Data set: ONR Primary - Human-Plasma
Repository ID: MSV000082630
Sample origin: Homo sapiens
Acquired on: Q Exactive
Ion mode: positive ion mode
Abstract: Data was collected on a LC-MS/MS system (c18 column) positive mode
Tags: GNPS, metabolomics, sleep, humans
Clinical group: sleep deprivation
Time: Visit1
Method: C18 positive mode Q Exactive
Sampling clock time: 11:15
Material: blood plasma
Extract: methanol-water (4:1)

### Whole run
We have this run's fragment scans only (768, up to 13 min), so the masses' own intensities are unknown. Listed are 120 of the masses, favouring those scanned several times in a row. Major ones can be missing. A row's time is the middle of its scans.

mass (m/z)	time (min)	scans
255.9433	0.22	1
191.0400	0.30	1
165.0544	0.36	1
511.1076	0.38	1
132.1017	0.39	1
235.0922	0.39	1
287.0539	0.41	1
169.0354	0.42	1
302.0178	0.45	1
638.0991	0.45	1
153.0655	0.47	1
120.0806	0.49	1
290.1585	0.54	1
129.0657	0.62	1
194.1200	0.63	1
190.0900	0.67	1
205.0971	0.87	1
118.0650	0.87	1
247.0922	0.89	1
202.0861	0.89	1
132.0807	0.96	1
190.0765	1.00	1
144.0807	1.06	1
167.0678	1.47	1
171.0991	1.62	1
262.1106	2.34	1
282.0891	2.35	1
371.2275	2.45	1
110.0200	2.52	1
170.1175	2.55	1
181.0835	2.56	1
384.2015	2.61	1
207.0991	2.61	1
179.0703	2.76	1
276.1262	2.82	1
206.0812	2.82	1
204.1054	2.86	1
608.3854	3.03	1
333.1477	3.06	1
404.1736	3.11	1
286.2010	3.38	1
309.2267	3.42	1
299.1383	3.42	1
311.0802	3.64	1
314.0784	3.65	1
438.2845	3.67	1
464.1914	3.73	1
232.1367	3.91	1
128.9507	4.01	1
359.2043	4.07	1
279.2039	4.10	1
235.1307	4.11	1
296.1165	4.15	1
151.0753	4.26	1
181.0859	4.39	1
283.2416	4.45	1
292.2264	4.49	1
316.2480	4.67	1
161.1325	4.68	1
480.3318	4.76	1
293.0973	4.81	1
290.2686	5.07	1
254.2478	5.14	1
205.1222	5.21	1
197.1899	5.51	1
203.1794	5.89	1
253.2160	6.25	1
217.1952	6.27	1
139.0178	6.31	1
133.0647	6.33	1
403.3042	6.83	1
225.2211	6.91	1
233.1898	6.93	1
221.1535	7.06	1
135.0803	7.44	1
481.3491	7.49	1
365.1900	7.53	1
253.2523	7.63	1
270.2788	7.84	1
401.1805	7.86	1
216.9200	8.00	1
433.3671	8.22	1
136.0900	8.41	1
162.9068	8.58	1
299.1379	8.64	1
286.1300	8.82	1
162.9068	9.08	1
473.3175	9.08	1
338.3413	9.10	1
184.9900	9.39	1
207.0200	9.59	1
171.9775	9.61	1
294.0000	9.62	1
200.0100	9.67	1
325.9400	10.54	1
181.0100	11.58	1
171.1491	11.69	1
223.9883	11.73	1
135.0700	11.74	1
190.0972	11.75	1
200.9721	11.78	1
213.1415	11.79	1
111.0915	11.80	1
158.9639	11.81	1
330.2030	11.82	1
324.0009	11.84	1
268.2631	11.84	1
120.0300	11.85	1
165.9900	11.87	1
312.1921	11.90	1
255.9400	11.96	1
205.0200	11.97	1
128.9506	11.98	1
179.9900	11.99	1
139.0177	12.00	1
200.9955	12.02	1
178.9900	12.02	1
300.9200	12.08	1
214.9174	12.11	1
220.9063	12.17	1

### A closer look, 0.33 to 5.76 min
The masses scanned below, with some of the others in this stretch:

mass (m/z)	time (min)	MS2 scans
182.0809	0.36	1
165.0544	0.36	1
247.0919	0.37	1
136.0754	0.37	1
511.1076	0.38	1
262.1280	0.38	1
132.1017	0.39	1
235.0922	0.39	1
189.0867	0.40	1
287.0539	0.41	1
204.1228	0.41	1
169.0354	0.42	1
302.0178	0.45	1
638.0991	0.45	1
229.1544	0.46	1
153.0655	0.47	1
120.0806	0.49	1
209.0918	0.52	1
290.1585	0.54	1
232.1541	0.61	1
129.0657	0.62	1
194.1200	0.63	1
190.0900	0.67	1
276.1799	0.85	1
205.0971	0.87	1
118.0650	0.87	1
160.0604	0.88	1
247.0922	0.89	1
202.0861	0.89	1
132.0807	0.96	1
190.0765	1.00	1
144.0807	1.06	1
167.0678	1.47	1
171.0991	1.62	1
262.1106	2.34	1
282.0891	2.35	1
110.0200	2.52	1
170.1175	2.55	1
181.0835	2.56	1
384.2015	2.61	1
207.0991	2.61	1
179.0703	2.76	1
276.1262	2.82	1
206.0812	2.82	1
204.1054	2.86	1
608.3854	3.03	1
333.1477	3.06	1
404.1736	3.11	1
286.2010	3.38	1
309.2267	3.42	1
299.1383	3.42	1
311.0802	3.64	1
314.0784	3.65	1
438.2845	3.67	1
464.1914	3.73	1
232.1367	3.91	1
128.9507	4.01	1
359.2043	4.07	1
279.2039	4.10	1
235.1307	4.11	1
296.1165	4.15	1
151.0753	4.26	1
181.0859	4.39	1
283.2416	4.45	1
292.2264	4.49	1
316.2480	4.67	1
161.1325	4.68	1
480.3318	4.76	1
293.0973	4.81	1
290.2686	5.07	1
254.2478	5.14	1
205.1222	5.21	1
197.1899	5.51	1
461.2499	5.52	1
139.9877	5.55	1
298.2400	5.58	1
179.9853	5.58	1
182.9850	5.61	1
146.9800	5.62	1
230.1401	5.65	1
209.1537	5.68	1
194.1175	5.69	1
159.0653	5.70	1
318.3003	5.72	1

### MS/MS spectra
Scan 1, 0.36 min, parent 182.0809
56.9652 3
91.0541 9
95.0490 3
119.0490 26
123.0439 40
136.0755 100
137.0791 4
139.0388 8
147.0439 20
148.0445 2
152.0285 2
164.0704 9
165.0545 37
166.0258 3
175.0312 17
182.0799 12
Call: Putatively Tyrosine (C9H11NO3, [M+H]+): NC(Cc1ccc(O)cc1)C(=O)O Isomers are not excluded. Class: Organic acids and derivatives > Carboxylic acids and derivatives.
Annotated peaks:
  182.0799: C9H12NO3+ precursor
  165.0545: C9H9O3+ loss of NH3
  147.0439: C9H7O2+ loss of H2O + NH3
  136.0755: C8H10NO+ loss of CH2O2
  123.0439: C7H7O2+ loss of C2H5NO
  119.0490: C8H7O+ loss of CH5NO2
  95.0490: C6H7O+ loss of C3H5NO2
  91.0541: C7H7+ loss of C2H5NO3

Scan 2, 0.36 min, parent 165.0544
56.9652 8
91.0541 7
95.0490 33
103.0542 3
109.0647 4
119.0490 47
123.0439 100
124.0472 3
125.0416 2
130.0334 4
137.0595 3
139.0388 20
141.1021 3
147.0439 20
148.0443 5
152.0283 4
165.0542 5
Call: Appears at about the same time as scan 1, and the two masses fit one molecule, C9H11NO3, as [M+H]+ there and [M+H-NH3]+ here. The ion is then C9H9O3+.
Annotated peaks:
  165.0542: C9H9O3+ precursor
  147.0439: C9H7O2+ loss of H2O
  139.0388: C7H7O3+ loss of C2H2
  123.0439: C7H7O2+ loss of C2H2O
  119.0490: C8H7O+ loss of CH2O2
  109.0647: C7H9O+ loss of C2O2
  95.0490: C6H7O+ loss of C3H2O2
  91.0541: C7H7+ loss of C2H2O3

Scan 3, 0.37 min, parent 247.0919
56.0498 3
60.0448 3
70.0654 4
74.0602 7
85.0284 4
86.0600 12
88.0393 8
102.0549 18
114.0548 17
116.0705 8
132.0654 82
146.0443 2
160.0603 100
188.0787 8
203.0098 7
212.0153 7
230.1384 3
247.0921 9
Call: Ion formula C9H15N2O6+; adduct and structure open. (p = 1.00). Likely class: Carboxylic acids and derivatives.
Structure candidates, most likely first:
  O=C(O)CN(CO)CCN(CC(=O)O)CC(=O)O as [M+H-H2O]+ 0.17
  C=[N+](CCN(CC(=O)O)CC(=O)O)CC(=O)O as [M]+ 0.06
  none of these 0.77
Annotated peaks:
  247.0921: C9H15N2O6+ precursor
  160.0603: C6H10NO4+ loss of C3H5NO2
  132.0654: C5H10NO3+
  116.0705: C5H10NO2+
  114.0548: C5H8NO2+
  102.0549: C4H8NO2+
  88.0393: C3H6NO2+
  86.0600: C4H8NO+
  74.0602: C3H8NO+

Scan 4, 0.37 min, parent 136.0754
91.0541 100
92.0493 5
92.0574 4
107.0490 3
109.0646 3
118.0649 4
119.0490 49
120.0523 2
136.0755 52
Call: Ion formula C8H10NO+; adduct and structure open. Possibly formed in the source. (p = 1.00).
Annotated peaks:
  136.0755: C8H10NO+ precursor
  119.0490: C8H7O+ loss of NH3
  92.0493: C6H6N+ loss of C2H4O
  91.0541: C7H7+ loss of CH3NO

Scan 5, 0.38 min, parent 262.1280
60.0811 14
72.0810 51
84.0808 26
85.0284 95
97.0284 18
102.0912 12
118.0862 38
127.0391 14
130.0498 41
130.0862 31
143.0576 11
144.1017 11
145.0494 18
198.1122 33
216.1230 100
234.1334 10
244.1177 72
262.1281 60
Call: Fragments are those of a acylcarnitine. Mass fits CAR 4:1;O2, C11H19NO6, as [M+H]+.
Annotated peaks:
  262.1281: C11H20NO6+ precursor
  244.1177: C11H18NO5+ loss of H2O
  234.1334: C10H20NO5+ loss of CO
  216.1230: C10H18NO4+ loss of CH2O2
  198.1122: C10H16NO3+ loss of CH2O2 + H2O
  145.0494: C6H9O4+
  144.1017: C7H14NO2+
  130.0862: C6H12NO2+
  130.0498: C5H8NO3+
  127.0391: C6H7O3+
  118.0862: C5H12NO2+
  102.0912: C5H12NO+
  97.0284: C5H5O2+
  85.0284: C4H5O2+
  84.0808: C5H10N+
  72.0810: C4H10N+
  60.0811: C3H10N+

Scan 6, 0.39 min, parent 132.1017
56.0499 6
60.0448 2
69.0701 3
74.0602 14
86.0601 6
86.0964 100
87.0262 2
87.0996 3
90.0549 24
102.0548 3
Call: Ion formula C6H14NO2+; adduct and structure open. (p = 1.00). Likely class: Carboxylic acids and derivatives.
Annotated peaks:
  90.0549: C3H8NO2+ loss of C3H6
  86.0964: C5H12N+ loss of CH2O2
  86.0601: C4H8NO+ loss of C2H6O
  74.0602: C3H8NO+ loss of C3H6O
  56.0499: C3H6N+ loss of C3H8O2

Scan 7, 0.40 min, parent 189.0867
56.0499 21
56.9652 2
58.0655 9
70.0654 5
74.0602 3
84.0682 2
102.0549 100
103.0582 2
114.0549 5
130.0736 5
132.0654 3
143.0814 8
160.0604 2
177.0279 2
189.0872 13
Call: Ion formula C7H13N2O4+; adduct and structure open. (p = 1.00). Likely class: Carboxylic acids and derivatives. Possibly formed in the source.
Annotated peaks:
  189.0872: C7H13N2O4+ precursor
  143.0814: C6H11N2O2+ loss of CH2O2
  114.0549: C5H8NO2+ loss of C2H5NO2
  102.0549: C4H8NO2+ loss of C3H5NO2
  70.0654: C4H8N+
  58.0655: C3H8N+
  56.0499: C3H6N+

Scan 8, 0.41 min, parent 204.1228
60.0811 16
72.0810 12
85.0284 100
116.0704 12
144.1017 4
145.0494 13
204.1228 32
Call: Ion formula C9H18NO4+; adduct and structure open. (p = 1.00). Likely class: Carboxylic acids and derivatives.
Annotated peaks:
  204.1228: C9H18NO4+ precursor
  145.0494: C6H9O4+ loss of C3H9N
  116.0704: C5H10NO2+ loss of C4H8O2
  85.0284: C4H5O2+
  72.0810: C4H10N+
  60.0811: C3H10N+

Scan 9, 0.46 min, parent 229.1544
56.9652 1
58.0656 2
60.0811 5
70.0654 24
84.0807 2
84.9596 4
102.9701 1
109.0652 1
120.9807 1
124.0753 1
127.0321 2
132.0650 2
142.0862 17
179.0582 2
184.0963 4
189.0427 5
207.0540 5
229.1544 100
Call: Ion formula C11H21N2O3+; adduct and structure open. (p = 0.99).
Annotated peaks:
  229.1544: C11H21N2O3+ precursor
  184.0963: C9H14NO3+ loss of C2H7N
  142.0862: C7H12NO2+ loss of C4H9NO
  132.0650: C5H10NO3+ loss of C6H11N
  124.0753: C7H10NO+
  109.0652: C7H9O+
  84.0807: C5H10N+
  70.0654: C4H8N+
  60.0811: C3H10N+
  58.0656: C3H8N+

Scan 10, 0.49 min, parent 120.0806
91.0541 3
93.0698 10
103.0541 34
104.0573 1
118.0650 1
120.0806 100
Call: Ion formula C8H10N+; adduct and structure open. (p = 1.00).
Annotated peaks:
  120.0806: C8H10N+ precursor
  103.0541: C8H7+ loss of NH3
  93.0698: C7H9+ loss of HCN
  91.0541: C7H7+ loss of CH3N

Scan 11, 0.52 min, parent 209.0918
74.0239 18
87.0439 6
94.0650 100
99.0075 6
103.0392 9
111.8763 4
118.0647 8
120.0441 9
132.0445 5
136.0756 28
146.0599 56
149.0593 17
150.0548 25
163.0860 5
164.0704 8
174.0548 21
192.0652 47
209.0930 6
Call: [M+H]+, C10H12N2O3, Nc1ccccc1C(=O)CC(N)C(=O)O, Kynurenine [level 2]. Belongs to Organic oxygen compounds > Organooxygen compounds.
Annotated peaks:
  209.0930: C10H13N2O3+ precursor
  192.0652: C10H10NO3+ loss of NH3
  174.0548: C10H8NO2+ loss of H2O + NH3
  164.0704: C9H10NO2+ loss of CH3NO
  163.0860: C9H11N2O+ loss of CH2O2
  150.0548: C8H8NO2+ loss of C2H5NO
  146.0599: C9H8NO+ loss of CH5NO2
  136.0756: C8H10NO+ from *CC(=O)c1ccccc1N
  132.0445: C8H6NO+ loss of C2H7NO2
  120.0441: C7H6NO+ from *C(=O)c1ccccc1N
  118.0647: C8H8N+ loss of C2H5NO3
  99.0075: C4H3O3+
  94.0650: C6H8N+ from *c1ccccc1N
  74.0239: C2H4NO2+

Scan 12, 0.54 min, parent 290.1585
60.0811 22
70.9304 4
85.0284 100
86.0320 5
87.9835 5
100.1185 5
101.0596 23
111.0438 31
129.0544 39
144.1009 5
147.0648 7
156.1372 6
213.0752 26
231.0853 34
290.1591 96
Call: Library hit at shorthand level: CAR 6:1;O2 | C13H23NO6 | [M+H]+. The places of the oxygens and of any double bond are not determined. Class: acylcarnitine.
Annotated peaks:
  290.1591: C13H24NO6+ precursor
  231.0853: C10H15O6+ loss of C3H9N
  213.0752: C10H13O5+
  144.1009: C7H14NO2+
  129.0544: C6H9O3+
  111.0438: C6H7O2+
  101.0596: C5H9O2+
  85.0284: C4H5O2+
  60.0811: C3H10N+

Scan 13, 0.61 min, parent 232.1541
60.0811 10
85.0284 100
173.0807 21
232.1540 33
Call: Fragments are those of a acylcarnitine. Mass fits CAR 4:0, C11H21NO4, as [M+H]+.
Annotated peaks:
  232.1540: C11H22NO4+ precursor
  173.0807: C8H13O4+ loss of C3H9N
  85.0284: C4H5O2+
  60.0811: C3H10N+

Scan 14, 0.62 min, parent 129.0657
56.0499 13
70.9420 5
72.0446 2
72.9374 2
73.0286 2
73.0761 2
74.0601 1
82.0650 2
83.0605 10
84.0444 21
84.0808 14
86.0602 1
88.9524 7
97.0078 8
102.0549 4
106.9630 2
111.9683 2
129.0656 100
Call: Ion formula C5H9N2O2+; adduct and structure open. (p = 1.00). Likely class: Carboxylic acids and derivatives.
Annotated peaks:
  129.0656: C5H9N2O2+ precursor
  102.0549: C4H8NO2+ loss of HCN
  86.0602: C4H8NO+ loss of HNCO
  84.0444: C4H6NO+ loss of CH3NO
  83.0605: C4H7N2+ loss of CH2O2
  74.0601: C3H8NO+ loss of C2HNO
  73.0761: C3H9N2+ loss of C2O2
  73.0286: C3H5O2+ loss of C2H4N2
  72.0446: C3H6NO+ loss of C2H3NO
  56.0499: C3H6N+ loss of C2H3NO2

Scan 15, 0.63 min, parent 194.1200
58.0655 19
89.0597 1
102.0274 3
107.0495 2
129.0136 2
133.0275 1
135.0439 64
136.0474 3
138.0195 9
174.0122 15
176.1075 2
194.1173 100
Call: Likely formula C11H15NO2 ([M+H]+, ion C11H16NO2+). (p = 0.91).
Structure candidates for C11H15NO2 [M+H]+, most likely first:
  Butyl 4-aminobenzoate, CCCCOC(=O)c1ccc(N)cc1 0.17
  none of these 0.83
Annotated peaks:
  194.1173: C11H16NO2+ precursor
  135.0439: C8H7O2+ loss of C3H9N
  58.0655: C3H8N+

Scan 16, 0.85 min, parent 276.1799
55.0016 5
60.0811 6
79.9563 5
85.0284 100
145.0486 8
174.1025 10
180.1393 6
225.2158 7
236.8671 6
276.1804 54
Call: CAR 6:0;O, C13H25NO5, [M+H]+; acylcarnitine by its class-specific fragments. Only the carbons, unsaturation and extra oxygens of the chain are known.
Annotated peaks:
  276.1804: C13H26NO5+ precursor
  145.0486: C6H9O4+
  85.0284: C4H5O2+
  60.0811: C3H10N+

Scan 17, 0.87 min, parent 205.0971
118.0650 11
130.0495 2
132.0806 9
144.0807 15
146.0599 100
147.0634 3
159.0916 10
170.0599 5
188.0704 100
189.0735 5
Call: Putatively Tryptophan (C11H12N2O2, [M+H]+): NC(Cc1c[nH]c2ccccc12)C(=O)O Could also be O=C(O)CNCc1c[nH]c2ccccc12. Compound class: Indoles and derivatives.
Annotated peaks:
  188.0704: C11H10NO2+ loss of NH3
  170.0599: C11H8NO+ loss of H2O + NH3
  159.0916: C10H11N2+ loss of CH2O2
  146.0599: C9H8NO+ loss of C2H5NO
  144.0807: C10H10N+ loss of CH3NO2
  132.0806: C9H10N+ loss of C2H3NO2
  118.0650: C8H8N+ loss of C3H5NO2

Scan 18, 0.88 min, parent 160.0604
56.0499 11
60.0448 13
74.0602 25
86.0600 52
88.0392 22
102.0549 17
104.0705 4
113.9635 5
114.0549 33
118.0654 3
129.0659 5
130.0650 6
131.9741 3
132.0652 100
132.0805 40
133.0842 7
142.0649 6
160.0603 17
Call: Ion formula C6H10NO4+; adduct and structure open. (p = 0.99). Likely class: Carboxylic acids and derivatives. Possibly formed in the source.
Annotated peaks:
  160.0603: C6H10NO4+ precursor
  132.0652: C5H10NO3+ loss of CO
  114.0549: C5H8NO2+ loss of CH2O2
  102.0549: C4H8NO2+ loss of C2H2O2
  88.0392: C3H6NO2+ loss of C3H4O2
  86.0600: C4H8NO+ loss of C2H2O3
  74.0602: C3H8NO+ loss of C3H2O3
  60.0448: C2H6NO+
  56.0499: C3H6N+

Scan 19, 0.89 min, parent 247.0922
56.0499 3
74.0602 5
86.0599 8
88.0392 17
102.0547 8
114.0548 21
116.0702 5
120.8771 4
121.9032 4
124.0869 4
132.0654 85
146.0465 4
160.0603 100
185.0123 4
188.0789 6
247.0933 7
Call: Ion formula C9H15N2O6+; adduct and structure open. (p = 1.00). Likely class: Carboxylic acids and derivatives.
Structure candidates, most likely first:
  O=C(O)CN(CO)CCN(CC(=O)O)CC(=O)O as [M+H-H2O]+ 0.17
  C=[N+](CCN(CC(=O)O)CC(=O)O)CC(=O)O as [M]+ 0.06
  none of these 0.77
Annotated peaks:
  247.0933: C9H15N2O6+ precursor
  160.0603: C6H10NO4+ loss of C3H5NO2
  132.0654: C5H10NO3+
  116.0702: C5H10NO2+
  114.0548: C5H8NO2+
  102.0547: C4H8NO2+
  88.0392: C3H6NO2+
  86.0599: C4H8NO+
  74.0602: C3H8NO+

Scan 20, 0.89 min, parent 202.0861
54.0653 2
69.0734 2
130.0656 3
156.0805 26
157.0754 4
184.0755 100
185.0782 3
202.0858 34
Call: Best formula C12H11NO2 as [M+H]+; not identified further.
Annotated peaks:
  202.0858: C12H12NO2+ precursor
  184.0755: C12H10NO+ loss of H2O
  156.0805: C11H10N+ loss of CH2O2

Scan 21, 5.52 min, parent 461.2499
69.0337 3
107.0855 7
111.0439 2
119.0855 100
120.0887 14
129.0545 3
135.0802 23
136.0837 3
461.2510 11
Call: Best ion formula, uncertain: C24H38NaO7+. A better scan would help confirm this. (p = 0.71).
Annotated peaks:
  461.2510: C24H38NaO7+ precursor
  135.0802: C9H11O+
  119.0855: C9H11+
  107.0855: C8H11+

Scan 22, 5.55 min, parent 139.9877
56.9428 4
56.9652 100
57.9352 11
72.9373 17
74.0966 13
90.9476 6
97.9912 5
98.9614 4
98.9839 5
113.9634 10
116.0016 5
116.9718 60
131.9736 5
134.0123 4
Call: Likely inorganic or metal-containing ion. (p = 0.80)

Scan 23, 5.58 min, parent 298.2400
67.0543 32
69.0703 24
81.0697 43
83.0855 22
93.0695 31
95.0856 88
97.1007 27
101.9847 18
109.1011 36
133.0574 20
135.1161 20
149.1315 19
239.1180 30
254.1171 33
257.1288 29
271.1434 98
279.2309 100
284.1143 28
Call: Low-mass fragments fit 97.1007 C7H13+, 95.0856 C7H11+, 93.0695 C7H9+, 83.0855 C6H11+, 81.0697 C6H9+, 69.0703 C5H9+, 67.0543 C5H7+. Formula: undetermined. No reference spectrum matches.

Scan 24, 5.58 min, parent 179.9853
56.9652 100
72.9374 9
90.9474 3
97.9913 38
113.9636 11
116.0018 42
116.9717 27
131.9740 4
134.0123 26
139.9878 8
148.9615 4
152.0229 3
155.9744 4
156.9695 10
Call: Likely inorganic or metal-containing ion. (p = 0.80)

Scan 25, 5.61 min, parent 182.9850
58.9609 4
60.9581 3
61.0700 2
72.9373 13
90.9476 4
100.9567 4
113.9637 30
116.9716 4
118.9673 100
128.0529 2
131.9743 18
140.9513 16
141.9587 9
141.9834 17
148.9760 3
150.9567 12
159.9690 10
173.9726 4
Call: Likely inorganic or metal-containing ion. (p = 0.80)

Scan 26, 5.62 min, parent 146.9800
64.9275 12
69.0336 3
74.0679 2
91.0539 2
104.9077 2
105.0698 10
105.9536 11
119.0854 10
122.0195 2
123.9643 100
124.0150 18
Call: Likely inorganic or metal-containing ion. A better scan would help confirm this. (p = 0.78)

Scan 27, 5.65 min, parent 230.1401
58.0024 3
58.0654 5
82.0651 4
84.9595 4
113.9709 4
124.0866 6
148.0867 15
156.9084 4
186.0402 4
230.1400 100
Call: Likely formula C12H15N5 ([M+H]+, ion C12H16N5+). A better scan would help confirm this. (p = 0.86).
Structure candidates for C12H15N5 [M+H]+, most likely first:
  Cc1cc(Nc2nc(C)cc(C)n2)nc(C)n1 (in silico) 0.05
  Cc1cc(C)nc(Nc2nc(C)cc(C)n2)n1 0.05
  Cc1cc(Nc2cc(C)nc(C)n2)nc(C)n1 0.04
  none of these 0.86
Annotated peaks:
  230.1400: C12H16N5+ precursor
  148.0867: C8H10N3+ loss of C4H6N2
  124.0866: C6H10N3+
  82.0651: C5H8N+
  58.0654: C3H8N+

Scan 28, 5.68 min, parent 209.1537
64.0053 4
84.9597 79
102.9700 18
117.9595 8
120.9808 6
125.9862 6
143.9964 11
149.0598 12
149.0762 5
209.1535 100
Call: Best ion formula, uncertain: C13H21O2+. A better scan would help confirm this. Much of the strong signal is not assigned to this ion.

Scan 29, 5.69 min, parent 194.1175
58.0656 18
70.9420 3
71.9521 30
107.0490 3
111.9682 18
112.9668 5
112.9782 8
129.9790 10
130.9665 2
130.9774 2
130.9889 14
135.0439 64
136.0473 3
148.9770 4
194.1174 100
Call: Likely formula C11H16NO2 ([M]+, ion C11H16NO2+). (p = 0.81).
Structure candidates for C11H16NO2 [M]+, most likely first:
  (4-carboxyphenyl)methyl-trimethylazanium, C[N+](C)(C)Cc1ccc(C(=O)O)cc1 0.48
  (3-carboxyphenyl)methyl-trimethylazanium, C[N+](C)(C)Cc1cccc(C(=O)O)c1 0.03
  none of these 0.49
Annotated peaks:
  194.1174: C11H16NO2+ precursor
  135.0439: C8H7O2+ loss of C3H9N
  107.0490: C7H7O+ loss of C4H9NO
  58.0656: C3H8N+

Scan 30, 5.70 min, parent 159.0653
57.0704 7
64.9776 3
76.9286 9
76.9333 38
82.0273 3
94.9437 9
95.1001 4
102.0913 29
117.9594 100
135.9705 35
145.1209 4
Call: Likely inorganic or metal-containing ion. (p = 0.80)

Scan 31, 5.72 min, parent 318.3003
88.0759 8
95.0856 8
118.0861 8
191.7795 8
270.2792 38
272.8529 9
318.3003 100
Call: Best ion formula, uncertain: C18H40NO3+. (p = 0.79).
Structure candidates, most likely first:
  N,N-bis(2-hydroxyethyl)tetradecan-1-amine oxide, CCCCCCCCCCCCCC[N+]([O-])(CCO)CCO as [M+H]+ 0.09
  2-Hydroxyethyl palmitate, CCCCCCCCCCCCCCCC(=O)OCCO as [M+NH4]+ 0.04
  none of these 0.87
Annotated peaks:
  318.3003: C18H40NO3+ precursor
  270.2792: C17H36NO+ loss of CH4O2
  118.0861: C5H12NO2+
  95.0856: C7H11+
  88.0759: C4H10NO+

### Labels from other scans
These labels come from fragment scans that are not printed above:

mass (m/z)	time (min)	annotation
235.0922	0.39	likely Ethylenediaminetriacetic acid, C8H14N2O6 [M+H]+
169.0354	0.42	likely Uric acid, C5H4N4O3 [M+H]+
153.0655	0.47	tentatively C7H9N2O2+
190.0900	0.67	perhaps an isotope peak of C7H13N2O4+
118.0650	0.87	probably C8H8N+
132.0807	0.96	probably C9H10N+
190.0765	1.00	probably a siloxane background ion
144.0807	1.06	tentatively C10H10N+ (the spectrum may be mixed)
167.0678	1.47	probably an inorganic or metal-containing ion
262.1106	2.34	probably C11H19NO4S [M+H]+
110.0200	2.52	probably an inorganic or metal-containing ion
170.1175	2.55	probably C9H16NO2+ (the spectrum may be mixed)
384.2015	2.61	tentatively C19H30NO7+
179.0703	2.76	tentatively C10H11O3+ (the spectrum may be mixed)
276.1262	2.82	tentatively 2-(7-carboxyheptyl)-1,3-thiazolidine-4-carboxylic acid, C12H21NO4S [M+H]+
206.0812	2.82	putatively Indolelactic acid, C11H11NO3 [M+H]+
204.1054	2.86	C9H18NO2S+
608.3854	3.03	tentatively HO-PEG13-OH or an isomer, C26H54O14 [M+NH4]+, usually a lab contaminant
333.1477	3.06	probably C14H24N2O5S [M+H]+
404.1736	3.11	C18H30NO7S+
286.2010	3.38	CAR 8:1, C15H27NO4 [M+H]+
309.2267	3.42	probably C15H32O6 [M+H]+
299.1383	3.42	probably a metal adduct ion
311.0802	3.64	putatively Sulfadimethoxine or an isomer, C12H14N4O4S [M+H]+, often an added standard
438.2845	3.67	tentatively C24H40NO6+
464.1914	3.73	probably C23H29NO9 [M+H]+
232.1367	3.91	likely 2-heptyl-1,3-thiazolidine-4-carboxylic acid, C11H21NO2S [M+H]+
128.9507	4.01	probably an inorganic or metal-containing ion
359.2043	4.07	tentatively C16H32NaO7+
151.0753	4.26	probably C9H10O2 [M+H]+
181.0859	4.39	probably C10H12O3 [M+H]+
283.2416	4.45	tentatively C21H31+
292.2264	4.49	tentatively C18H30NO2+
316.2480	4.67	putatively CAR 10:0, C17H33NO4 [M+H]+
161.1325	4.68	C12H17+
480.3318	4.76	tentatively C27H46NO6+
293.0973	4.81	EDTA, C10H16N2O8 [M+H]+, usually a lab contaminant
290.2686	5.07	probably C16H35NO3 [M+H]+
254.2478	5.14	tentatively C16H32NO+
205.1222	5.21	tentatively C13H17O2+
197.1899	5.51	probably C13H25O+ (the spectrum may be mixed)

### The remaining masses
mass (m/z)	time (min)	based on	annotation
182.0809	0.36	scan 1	putatively Tyrosine, C9H11NO3 [M+H]+
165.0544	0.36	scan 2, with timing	probably [M+H-NH3]+ of the molecule that gives 182.0809 (putatively Tyrosine)
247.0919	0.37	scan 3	C9H15N2O6+
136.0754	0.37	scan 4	C8H10NO+
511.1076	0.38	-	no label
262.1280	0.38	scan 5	CAR 4:1;O2, C11H19NO6 [M+H]+
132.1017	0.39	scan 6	C6H14NO2+
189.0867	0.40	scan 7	C7H13N2O4+
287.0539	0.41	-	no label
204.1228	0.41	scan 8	C9H18NO4+
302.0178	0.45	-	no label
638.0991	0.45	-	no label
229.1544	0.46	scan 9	C11H21N2O3+
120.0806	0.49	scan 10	C8H10N+
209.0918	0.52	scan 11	putatively Kynurenine, C10H12N2O3 [M+H]+
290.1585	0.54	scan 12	putatively CAR 6:1;O2, C13H23NO6 [M+H]+
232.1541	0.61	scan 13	CAR 4:0, C11H21NO4 [M+H]+
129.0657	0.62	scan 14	C5H9N2O2+
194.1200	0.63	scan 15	probably C11H15NO2 [M+H]+
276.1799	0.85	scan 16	CAR 6:0;O, C13H25NO5 [M+H]+
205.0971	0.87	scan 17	putatively Tryptophan or an isomer, C11H12N2O2 [M+H]+
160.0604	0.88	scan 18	C6H10NO4+
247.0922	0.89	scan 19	C9H15N2O6+
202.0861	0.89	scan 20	probably C12H11NO2 [M+H]+
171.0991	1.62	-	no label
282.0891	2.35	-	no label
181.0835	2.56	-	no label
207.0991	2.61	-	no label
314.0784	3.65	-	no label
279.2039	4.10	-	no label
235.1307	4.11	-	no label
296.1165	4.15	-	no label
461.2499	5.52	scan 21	tentatively C24H38NaO7+
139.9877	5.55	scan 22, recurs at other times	probably an inorganic or metal-containing ion (perhaps background, or a peak's tail)
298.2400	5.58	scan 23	no label
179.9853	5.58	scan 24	probably an inorganic or metal-containing ion
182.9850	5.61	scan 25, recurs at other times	probably an inorganic or metal-containing ion (perhaps background, or a peak's tail)
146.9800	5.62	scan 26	probably an inorganic or metal-containing ion
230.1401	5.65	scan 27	probably C12H15N5 [M+H]+
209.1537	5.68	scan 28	tentatively C13H21O2+ (the spectrum may be mixed)
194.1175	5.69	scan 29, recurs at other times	probably C11H16NO2 [M]+ (perhaps background, or a peak's tail)
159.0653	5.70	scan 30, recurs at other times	probably an inorganic or metal-containing ion (perhaps background, or a peak's tail)
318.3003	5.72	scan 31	tentatively C18H40NO3+

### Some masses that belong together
- At 0.36 min, 2 masses probably come from one molecule, putatively Tyrosine (C9H11NO3): 182.0809 [M+H]+ and 165.0544 [M+H-NH3]+.